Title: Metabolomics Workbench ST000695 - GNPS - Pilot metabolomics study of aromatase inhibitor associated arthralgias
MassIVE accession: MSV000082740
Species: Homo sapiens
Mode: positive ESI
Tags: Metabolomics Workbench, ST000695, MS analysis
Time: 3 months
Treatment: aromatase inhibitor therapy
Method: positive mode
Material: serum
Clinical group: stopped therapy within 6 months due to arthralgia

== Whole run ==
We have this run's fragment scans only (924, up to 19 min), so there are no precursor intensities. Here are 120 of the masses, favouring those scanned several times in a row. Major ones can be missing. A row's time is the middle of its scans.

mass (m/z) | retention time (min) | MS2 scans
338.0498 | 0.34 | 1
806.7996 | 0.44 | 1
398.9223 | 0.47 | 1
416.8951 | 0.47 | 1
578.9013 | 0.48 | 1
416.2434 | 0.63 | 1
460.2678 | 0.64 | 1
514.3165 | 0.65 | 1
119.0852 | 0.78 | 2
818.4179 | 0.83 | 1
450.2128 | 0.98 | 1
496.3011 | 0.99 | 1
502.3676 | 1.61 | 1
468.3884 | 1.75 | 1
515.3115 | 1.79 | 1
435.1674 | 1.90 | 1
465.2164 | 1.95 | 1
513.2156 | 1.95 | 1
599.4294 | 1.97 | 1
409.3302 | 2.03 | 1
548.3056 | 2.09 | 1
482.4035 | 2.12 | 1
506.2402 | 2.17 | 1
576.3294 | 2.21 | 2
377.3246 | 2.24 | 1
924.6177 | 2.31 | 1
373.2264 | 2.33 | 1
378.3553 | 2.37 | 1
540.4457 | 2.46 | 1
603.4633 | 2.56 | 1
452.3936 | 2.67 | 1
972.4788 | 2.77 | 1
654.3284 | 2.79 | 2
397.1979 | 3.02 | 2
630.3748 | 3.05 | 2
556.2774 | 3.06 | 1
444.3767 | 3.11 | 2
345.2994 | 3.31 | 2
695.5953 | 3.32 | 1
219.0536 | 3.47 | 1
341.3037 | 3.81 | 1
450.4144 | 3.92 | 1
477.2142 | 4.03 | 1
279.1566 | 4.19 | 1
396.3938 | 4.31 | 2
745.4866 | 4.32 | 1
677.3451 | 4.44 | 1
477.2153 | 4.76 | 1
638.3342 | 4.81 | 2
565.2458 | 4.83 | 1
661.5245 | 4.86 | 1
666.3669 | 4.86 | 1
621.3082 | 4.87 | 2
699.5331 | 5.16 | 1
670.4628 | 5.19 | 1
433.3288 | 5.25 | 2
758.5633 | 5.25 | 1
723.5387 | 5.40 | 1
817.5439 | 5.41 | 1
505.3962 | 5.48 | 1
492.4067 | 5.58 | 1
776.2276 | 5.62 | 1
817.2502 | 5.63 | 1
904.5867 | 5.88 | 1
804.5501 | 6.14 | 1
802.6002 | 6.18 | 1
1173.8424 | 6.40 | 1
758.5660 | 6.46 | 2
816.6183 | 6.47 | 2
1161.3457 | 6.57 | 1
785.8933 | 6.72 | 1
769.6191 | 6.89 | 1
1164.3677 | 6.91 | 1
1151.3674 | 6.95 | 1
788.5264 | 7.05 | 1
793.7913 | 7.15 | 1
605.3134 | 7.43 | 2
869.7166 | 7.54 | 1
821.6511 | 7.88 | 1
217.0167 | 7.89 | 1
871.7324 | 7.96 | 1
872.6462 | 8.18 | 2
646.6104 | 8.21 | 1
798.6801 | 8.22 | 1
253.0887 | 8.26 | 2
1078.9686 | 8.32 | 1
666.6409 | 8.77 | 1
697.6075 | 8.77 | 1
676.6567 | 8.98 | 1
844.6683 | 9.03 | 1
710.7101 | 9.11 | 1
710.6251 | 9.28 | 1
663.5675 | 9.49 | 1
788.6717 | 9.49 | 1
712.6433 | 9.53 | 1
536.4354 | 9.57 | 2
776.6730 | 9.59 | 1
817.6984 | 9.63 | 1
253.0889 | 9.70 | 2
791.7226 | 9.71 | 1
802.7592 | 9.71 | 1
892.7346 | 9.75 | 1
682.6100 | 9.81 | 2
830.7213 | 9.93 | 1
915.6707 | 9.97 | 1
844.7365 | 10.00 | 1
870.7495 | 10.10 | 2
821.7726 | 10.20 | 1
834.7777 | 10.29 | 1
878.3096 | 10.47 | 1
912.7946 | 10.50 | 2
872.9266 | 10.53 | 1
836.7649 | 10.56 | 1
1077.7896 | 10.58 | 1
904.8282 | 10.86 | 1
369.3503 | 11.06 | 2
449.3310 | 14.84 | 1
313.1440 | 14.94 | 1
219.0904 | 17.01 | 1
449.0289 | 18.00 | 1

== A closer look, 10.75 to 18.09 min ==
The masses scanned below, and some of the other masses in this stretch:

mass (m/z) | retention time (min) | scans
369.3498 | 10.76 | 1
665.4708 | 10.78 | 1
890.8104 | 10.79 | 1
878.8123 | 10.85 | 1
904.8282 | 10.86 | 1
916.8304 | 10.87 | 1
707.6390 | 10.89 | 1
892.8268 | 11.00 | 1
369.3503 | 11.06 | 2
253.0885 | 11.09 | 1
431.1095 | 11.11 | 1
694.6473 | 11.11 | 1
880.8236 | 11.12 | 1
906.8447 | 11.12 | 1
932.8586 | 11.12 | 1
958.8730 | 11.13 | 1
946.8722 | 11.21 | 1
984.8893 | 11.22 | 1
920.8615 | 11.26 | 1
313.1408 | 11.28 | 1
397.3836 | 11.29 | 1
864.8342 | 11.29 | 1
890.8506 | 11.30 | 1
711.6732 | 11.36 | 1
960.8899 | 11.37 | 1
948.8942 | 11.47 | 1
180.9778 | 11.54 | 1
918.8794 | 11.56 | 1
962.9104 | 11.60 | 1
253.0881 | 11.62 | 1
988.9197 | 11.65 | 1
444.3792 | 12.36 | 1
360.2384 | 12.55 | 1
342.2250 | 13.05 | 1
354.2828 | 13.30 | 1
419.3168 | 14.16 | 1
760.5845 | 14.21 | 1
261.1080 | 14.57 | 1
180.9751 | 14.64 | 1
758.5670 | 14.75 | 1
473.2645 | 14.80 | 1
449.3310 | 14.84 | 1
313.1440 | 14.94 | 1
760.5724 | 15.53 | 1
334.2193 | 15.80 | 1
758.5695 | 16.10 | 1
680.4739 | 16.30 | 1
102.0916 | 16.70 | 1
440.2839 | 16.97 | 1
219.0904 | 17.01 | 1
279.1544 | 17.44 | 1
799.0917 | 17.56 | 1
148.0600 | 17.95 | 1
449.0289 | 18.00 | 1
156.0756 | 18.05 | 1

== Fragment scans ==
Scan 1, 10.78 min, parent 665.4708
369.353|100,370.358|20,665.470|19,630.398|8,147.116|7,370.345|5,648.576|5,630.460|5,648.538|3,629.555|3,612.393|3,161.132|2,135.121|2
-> Candidate ion formulas, none certain: C37H65N2O8+ 0.09.

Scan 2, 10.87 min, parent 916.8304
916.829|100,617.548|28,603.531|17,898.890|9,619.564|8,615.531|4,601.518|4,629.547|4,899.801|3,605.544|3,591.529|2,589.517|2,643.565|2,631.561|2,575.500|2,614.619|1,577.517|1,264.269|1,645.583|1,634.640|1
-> [M+NH4]+ of TG 55:3, C58H106O6 (rule-based lipid annotation).
Assigned peaks:
916.829: C58H110NO6+ (precursor)
643.565: C42H75O4+
619.564: C40H75O4+
617.548: C40H73O4+
601.518: C39H69O4+
589.517: C38H69O4+
577.517: C37H69O4+

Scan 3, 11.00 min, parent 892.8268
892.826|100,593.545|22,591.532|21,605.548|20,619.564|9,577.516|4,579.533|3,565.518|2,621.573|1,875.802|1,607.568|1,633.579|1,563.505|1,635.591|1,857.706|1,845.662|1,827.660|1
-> Level 3: TG 53:1 | C56H106O6 | [M+NH4]+.
Assigned peaks:
892.826: C56H110NO6+ (precursor)
875.802: C56H107O6+ (NH3 lost)
633.579: C41H77O4+
619.564: C40H75O4+
607.568: C39H75O4+
605.548: C39H73O4+
591.532: C38H71O4+
579.533: C37H71O4+
577.516: C37H69O4+
565.518: C36H69O4+
563.505: C36H67O4+

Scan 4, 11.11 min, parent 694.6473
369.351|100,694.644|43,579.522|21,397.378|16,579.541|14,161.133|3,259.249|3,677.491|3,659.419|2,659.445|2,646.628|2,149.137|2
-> Lipid: CE 20:2 (C47H80O2, [M+NH4]+).
Assigned peaks:
694.644: C47H84NO2+ (precursor)
579.541: C40H69NO+•
369.351: C27H45+

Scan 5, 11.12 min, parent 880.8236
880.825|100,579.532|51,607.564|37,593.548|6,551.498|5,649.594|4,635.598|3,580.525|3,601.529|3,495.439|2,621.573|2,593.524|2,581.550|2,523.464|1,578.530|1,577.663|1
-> Lipid: TG 52:0 (C55H106O6, [M+NH4]+).
Assigned peaks:
880.825: C55H110NO6+ (precursor)
635.598: C41H79O4+
607.564: C39H75O4+
593.548: C38H73O4+
579.532: C37H71O4+
495.439: C31H59O4+

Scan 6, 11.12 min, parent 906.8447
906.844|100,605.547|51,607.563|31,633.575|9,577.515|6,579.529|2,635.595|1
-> [M+NH4]+ of TG 54:1, C57H108O6 (rule-based lipid annotation).
Assigned peaks:
906.844: C57H112NO6+ (precursor)
607.563: C39H75O4+

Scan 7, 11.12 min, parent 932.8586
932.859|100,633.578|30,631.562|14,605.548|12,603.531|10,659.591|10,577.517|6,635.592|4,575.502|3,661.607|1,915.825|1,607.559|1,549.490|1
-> The ion is C59H114NO6+. A better scan would help confirm this.

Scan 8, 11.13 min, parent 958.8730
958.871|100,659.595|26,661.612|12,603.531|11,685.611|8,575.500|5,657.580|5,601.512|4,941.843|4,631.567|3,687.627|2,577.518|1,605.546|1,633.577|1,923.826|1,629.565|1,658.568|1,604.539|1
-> Lipid: TG 58:3 (C61H112O6, [M+NH4]+).
Assigned peaks:
958.871: C61H116NO6+ (precursor)
687.627: C45H83O4+
685.611: C45H81O4+
661.612: C43H81O4+
659.595: C43H79O4+
657.580: C43H77O4+
631.567: C41H75O4+
577.518: C37H69O4+

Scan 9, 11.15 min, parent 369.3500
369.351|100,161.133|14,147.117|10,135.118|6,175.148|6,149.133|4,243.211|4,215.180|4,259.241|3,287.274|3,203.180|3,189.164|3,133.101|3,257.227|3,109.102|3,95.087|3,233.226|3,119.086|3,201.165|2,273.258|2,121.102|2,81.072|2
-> The ion is C27H45+. Estimated probability 1.00. Likely class: Steroids and steroid derivatives.
Assigned peaks:
369.351: C27H45+ (precursor)
287.274: C21H35+ (C6H10 lost)
273.258: C20H33+ (C7H12 lost)
259.241: C19H31+
257.227: C19H29+
243.211: C18H27+
233.226: C17H29+
215.180: C16H23+
203.180: C15H23+
201.165: C15H21+
189.164: C14H21+
175.148: C13H19+
161.133: C12H17+
149.133: C11H17+
147.117: C11H15+
135.118: C10H15+
133.101: C10H13+
121.102: C9H13+
119.086: C9H11+
109.102: C8H13+
95.087: C7H11+

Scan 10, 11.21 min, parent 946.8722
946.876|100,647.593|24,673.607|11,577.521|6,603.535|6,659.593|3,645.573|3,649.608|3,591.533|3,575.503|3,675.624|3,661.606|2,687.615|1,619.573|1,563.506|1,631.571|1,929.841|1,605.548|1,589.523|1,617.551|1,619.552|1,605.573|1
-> The ion is C60H116NO6+.

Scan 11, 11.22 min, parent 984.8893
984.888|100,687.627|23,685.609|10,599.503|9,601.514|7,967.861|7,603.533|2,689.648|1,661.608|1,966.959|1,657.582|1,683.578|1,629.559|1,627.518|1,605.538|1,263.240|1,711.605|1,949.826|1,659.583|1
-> Precursor ion composition C63H118NO6+; no structure assigned.
Assigned peaks:
984.888: C63H118NO6+ (precursor)
689.648: C45H85O4+
687.627: C45H83O4+
603.533: C39H71O4+
599.503: C39H67O4+

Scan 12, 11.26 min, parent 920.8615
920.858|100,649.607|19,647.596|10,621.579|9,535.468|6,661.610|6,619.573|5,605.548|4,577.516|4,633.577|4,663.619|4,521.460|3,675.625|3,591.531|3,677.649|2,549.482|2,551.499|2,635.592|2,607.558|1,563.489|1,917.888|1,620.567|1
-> Lipid: TG 55:1 (C58H110O6, [M+NH4]+).
Assigned peaks:
920.858: C58H114NO6+ (precursor)
677.649: C44H85O4+
675.625: C44H83O4+
661.610: C43H81O4+
647.596: C42H79O4+
621.579: C40H77O4+
620.567: C39H74NO4+
605.548: C39H73O4+
521.460: C33H61O4+

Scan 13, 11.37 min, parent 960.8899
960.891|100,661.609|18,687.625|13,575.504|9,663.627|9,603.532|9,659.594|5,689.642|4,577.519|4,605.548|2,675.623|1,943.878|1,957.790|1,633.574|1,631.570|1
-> Lipid: TG 58:2 (C61H114O6, [M+NH4]+).
Assigned peaks:
960.891: C61H118NO6+ (precursor)
689.642: C45H85O4+
687.625: C45H83O4+
663.627: C43H83O4+
605.548: C39H73O4+
603.532: C39H71O4+
577.519: C37H69O4+
575.504: C37H67O4+

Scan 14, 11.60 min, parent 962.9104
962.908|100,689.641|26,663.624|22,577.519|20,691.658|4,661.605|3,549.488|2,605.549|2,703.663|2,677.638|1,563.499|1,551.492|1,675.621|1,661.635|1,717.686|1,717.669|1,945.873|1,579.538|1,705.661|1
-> Lipid: TG 58:1 (C61H116O6, [M+NH4]+).
Assigned peaks:
962.908: C61H120NO6+ (precursor)
703.663: C46H87O4+
691.658: C45H87O4+
689.641: C45H85O4+
661.605: C42H79NO4+•
605.549: C39H73O4+
577.519: C37H69O4+
549.488: C35H65O4+

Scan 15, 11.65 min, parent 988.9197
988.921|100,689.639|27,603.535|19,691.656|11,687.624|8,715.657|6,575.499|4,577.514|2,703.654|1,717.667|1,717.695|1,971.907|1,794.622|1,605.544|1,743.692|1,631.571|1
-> triacylglycerol; TG 60:2; C63H118O6; [M+NH4]+.
Assigned peaks:
988.921: C63H122NO6+ (precursor)
715.657: C47H87O4+
603.535: C39H71O4+

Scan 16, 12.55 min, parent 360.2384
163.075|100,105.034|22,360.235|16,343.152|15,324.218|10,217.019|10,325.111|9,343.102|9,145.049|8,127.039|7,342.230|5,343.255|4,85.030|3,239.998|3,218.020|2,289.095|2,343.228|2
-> Candidate ion formulas, none certain: C18H34NO6+ 0.62. If right, neutral C18H33NO6, [M+H]+. Under C18H34NO6+: peaks explained: 342.230 C18H32NO5+, 324.218 C18H30NO4+, 163.075 C10H11O2+, 145.049 C6H9O4+, 127.039 C6H7O3+, 105.034 C7H5O+.

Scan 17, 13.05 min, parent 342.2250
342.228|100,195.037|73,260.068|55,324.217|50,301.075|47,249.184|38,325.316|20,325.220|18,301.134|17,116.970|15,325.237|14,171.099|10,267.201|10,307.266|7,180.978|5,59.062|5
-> Best ion formula, uncertain: C18H32NO5+. This spectrum alone may not be enough to confirm it.

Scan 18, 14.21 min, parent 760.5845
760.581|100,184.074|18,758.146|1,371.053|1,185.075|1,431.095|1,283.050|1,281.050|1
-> PC 34:1, C42H82NO8P, [M+H]+; phosphatidylcholine by its class-specific fragments.
Assigned peaks:
760.581: C42H83NO8P+ (precursor)
184.074: C5H15NO4P+

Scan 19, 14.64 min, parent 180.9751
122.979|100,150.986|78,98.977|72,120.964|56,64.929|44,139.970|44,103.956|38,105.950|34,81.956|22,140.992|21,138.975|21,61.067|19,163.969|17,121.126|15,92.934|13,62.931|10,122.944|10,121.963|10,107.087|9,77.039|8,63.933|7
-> Reads as inorganic or metal-containing ion. Estimated probability 0.80.

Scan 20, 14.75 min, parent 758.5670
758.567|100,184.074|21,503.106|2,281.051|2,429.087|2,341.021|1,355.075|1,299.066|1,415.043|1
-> phosphatidylcholine; PC 34:2; C42H80NO8P; [M+H]+.
Assigned peaks:
758.567: C42H81NO8P+ (precursor)
184.074: C5H15NO4P+

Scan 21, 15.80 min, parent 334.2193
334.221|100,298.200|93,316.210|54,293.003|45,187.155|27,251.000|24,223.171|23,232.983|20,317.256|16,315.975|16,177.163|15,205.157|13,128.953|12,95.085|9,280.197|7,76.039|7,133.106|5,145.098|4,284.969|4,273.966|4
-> Neutral losses: H2O to 316.210, 2 H2O to 298.200. Small ions: 95.085 C7H11+, 76.039 C2H6NO2+.

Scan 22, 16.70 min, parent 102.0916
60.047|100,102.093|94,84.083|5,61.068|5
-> Best ion formula, uncertain: C5H12NO+.

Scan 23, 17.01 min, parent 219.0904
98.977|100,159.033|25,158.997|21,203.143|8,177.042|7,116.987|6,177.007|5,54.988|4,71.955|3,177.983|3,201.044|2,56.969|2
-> Reads as metal adduct ion. Estimated probability 0.71.

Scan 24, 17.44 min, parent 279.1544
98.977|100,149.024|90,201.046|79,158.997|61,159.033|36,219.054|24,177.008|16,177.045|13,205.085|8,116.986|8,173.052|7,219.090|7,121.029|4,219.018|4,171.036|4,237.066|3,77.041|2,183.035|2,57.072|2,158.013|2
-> Reads as calcium adduct ion (CaC10H27N2O4+). Estimated probability 0.73.

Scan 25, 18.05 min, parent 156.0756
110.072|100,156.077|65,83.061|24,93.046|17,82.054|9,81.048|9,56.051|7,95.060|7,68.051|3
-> Level 2: histidine | C6H9N3O2 | [M+H]+ | NC(Cc1c[nH]cn1)C(=O)O. (Organic acids and derivatives > Carboxylic acids and derivatives).
Assigned peaks:
156.077: C6H10N3O2+ (precursor)
110.072: C5H8N3+ histidine immonium
95.060: C5H7N2+ (CH3NO2 lost)
83.061: C4H7N2+ (*Cc1c[nH]cn1)

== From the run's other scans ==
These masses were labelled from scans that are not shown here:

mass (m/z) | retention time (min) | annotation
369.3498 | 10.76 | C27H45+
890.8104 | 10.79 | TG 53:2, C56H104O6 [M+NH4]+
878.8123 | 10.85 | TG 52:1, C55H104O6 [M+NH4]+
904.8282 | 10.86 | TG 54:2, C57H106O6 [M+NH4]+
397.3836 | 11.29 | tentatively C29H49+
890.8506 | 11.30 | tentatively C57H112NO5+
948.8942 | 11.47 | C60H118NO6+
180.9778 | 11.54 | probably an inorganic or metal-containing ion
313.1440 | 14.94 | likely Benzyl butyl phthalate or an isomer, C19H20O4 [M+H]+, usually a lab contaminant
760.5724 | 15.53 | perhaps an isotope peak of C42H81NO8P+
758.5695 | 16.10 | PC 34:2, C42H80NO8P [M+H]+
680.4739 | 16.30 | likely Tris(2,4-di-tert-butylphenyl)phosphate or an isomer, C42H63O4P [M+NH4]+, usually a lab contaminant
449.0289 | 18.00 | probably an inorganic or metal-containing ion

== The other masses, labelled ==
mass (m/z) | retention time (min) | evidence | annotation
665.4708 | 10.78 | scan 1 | unlabelled
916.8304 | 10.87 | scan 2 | TG 55:3, C58H106O6 [M+NH4]+
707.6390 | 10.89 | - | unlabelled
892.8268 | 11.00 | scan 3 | TG 53:1, C56H106O6 [M+NH4]+
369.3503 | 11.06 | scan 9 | C27H45+
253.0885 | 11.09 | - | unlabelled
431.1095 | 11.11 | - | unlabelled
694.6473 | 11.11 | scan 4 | CE 20:2, C47H80O2 [M+NH4]+
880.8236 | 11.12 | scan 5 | TG 52:0, C55H106O6 [M+NH4]+
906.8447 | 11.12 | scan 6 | TG 54:1, C57H108O6 [M+NH4]+
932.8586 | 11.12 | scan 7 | probably C59H114NO6+
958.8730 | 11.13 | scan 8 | TG 58:3, C61H112O6 [M+NH4]+
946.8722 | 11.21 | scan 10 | probably C60H116NO6+
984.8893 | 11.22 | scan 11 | C63H118NO6+
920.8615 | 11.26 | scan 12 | TG 55:1, C58H110O6 [M+NH4]+
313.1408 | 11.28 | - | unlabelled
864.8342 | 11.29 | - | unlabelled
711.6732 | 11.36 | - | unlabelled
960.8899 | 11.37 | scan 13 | TG 58:2, C61H114O6 [M+NH4]+
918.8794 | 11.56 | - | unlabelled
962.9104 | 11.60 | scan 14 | TG 58:1, C61H116O6 [M+NH4]+
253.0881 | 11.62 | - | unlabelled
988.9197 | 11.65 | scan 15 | TG 60:2, C63H118O6 [M+NH4]+
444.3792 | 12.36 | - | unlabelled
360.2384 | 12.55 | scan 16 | unlabelled
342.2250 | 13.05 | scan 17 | tentatively C18H32NO5+
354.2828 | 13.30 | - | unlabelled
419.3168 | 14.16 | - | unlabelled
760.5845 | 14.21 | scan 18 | PC 34:1, C42H82NO8P [M+H]+
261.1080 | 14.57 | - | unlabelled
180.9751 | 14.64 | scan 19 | probably an inorganic or metal-containing ion
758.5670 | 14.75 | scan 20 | PC 34:2, C42H80NO8P [M+H]+
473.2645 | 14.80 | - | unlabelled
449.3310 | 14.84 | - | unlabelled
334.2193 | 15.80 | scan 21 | unlabelled
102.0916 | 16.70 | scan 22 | tentatively C5H12NO+
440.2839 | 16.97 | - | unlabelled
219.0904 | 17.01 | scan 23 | probably a metal adduct ion
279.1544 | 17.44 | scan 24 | probably a calcium adduct ion
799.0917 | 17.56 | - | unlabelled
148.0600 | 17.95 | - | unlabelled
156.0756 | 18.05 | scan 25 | putatively histidine, C6H9N3O2 [M+H]+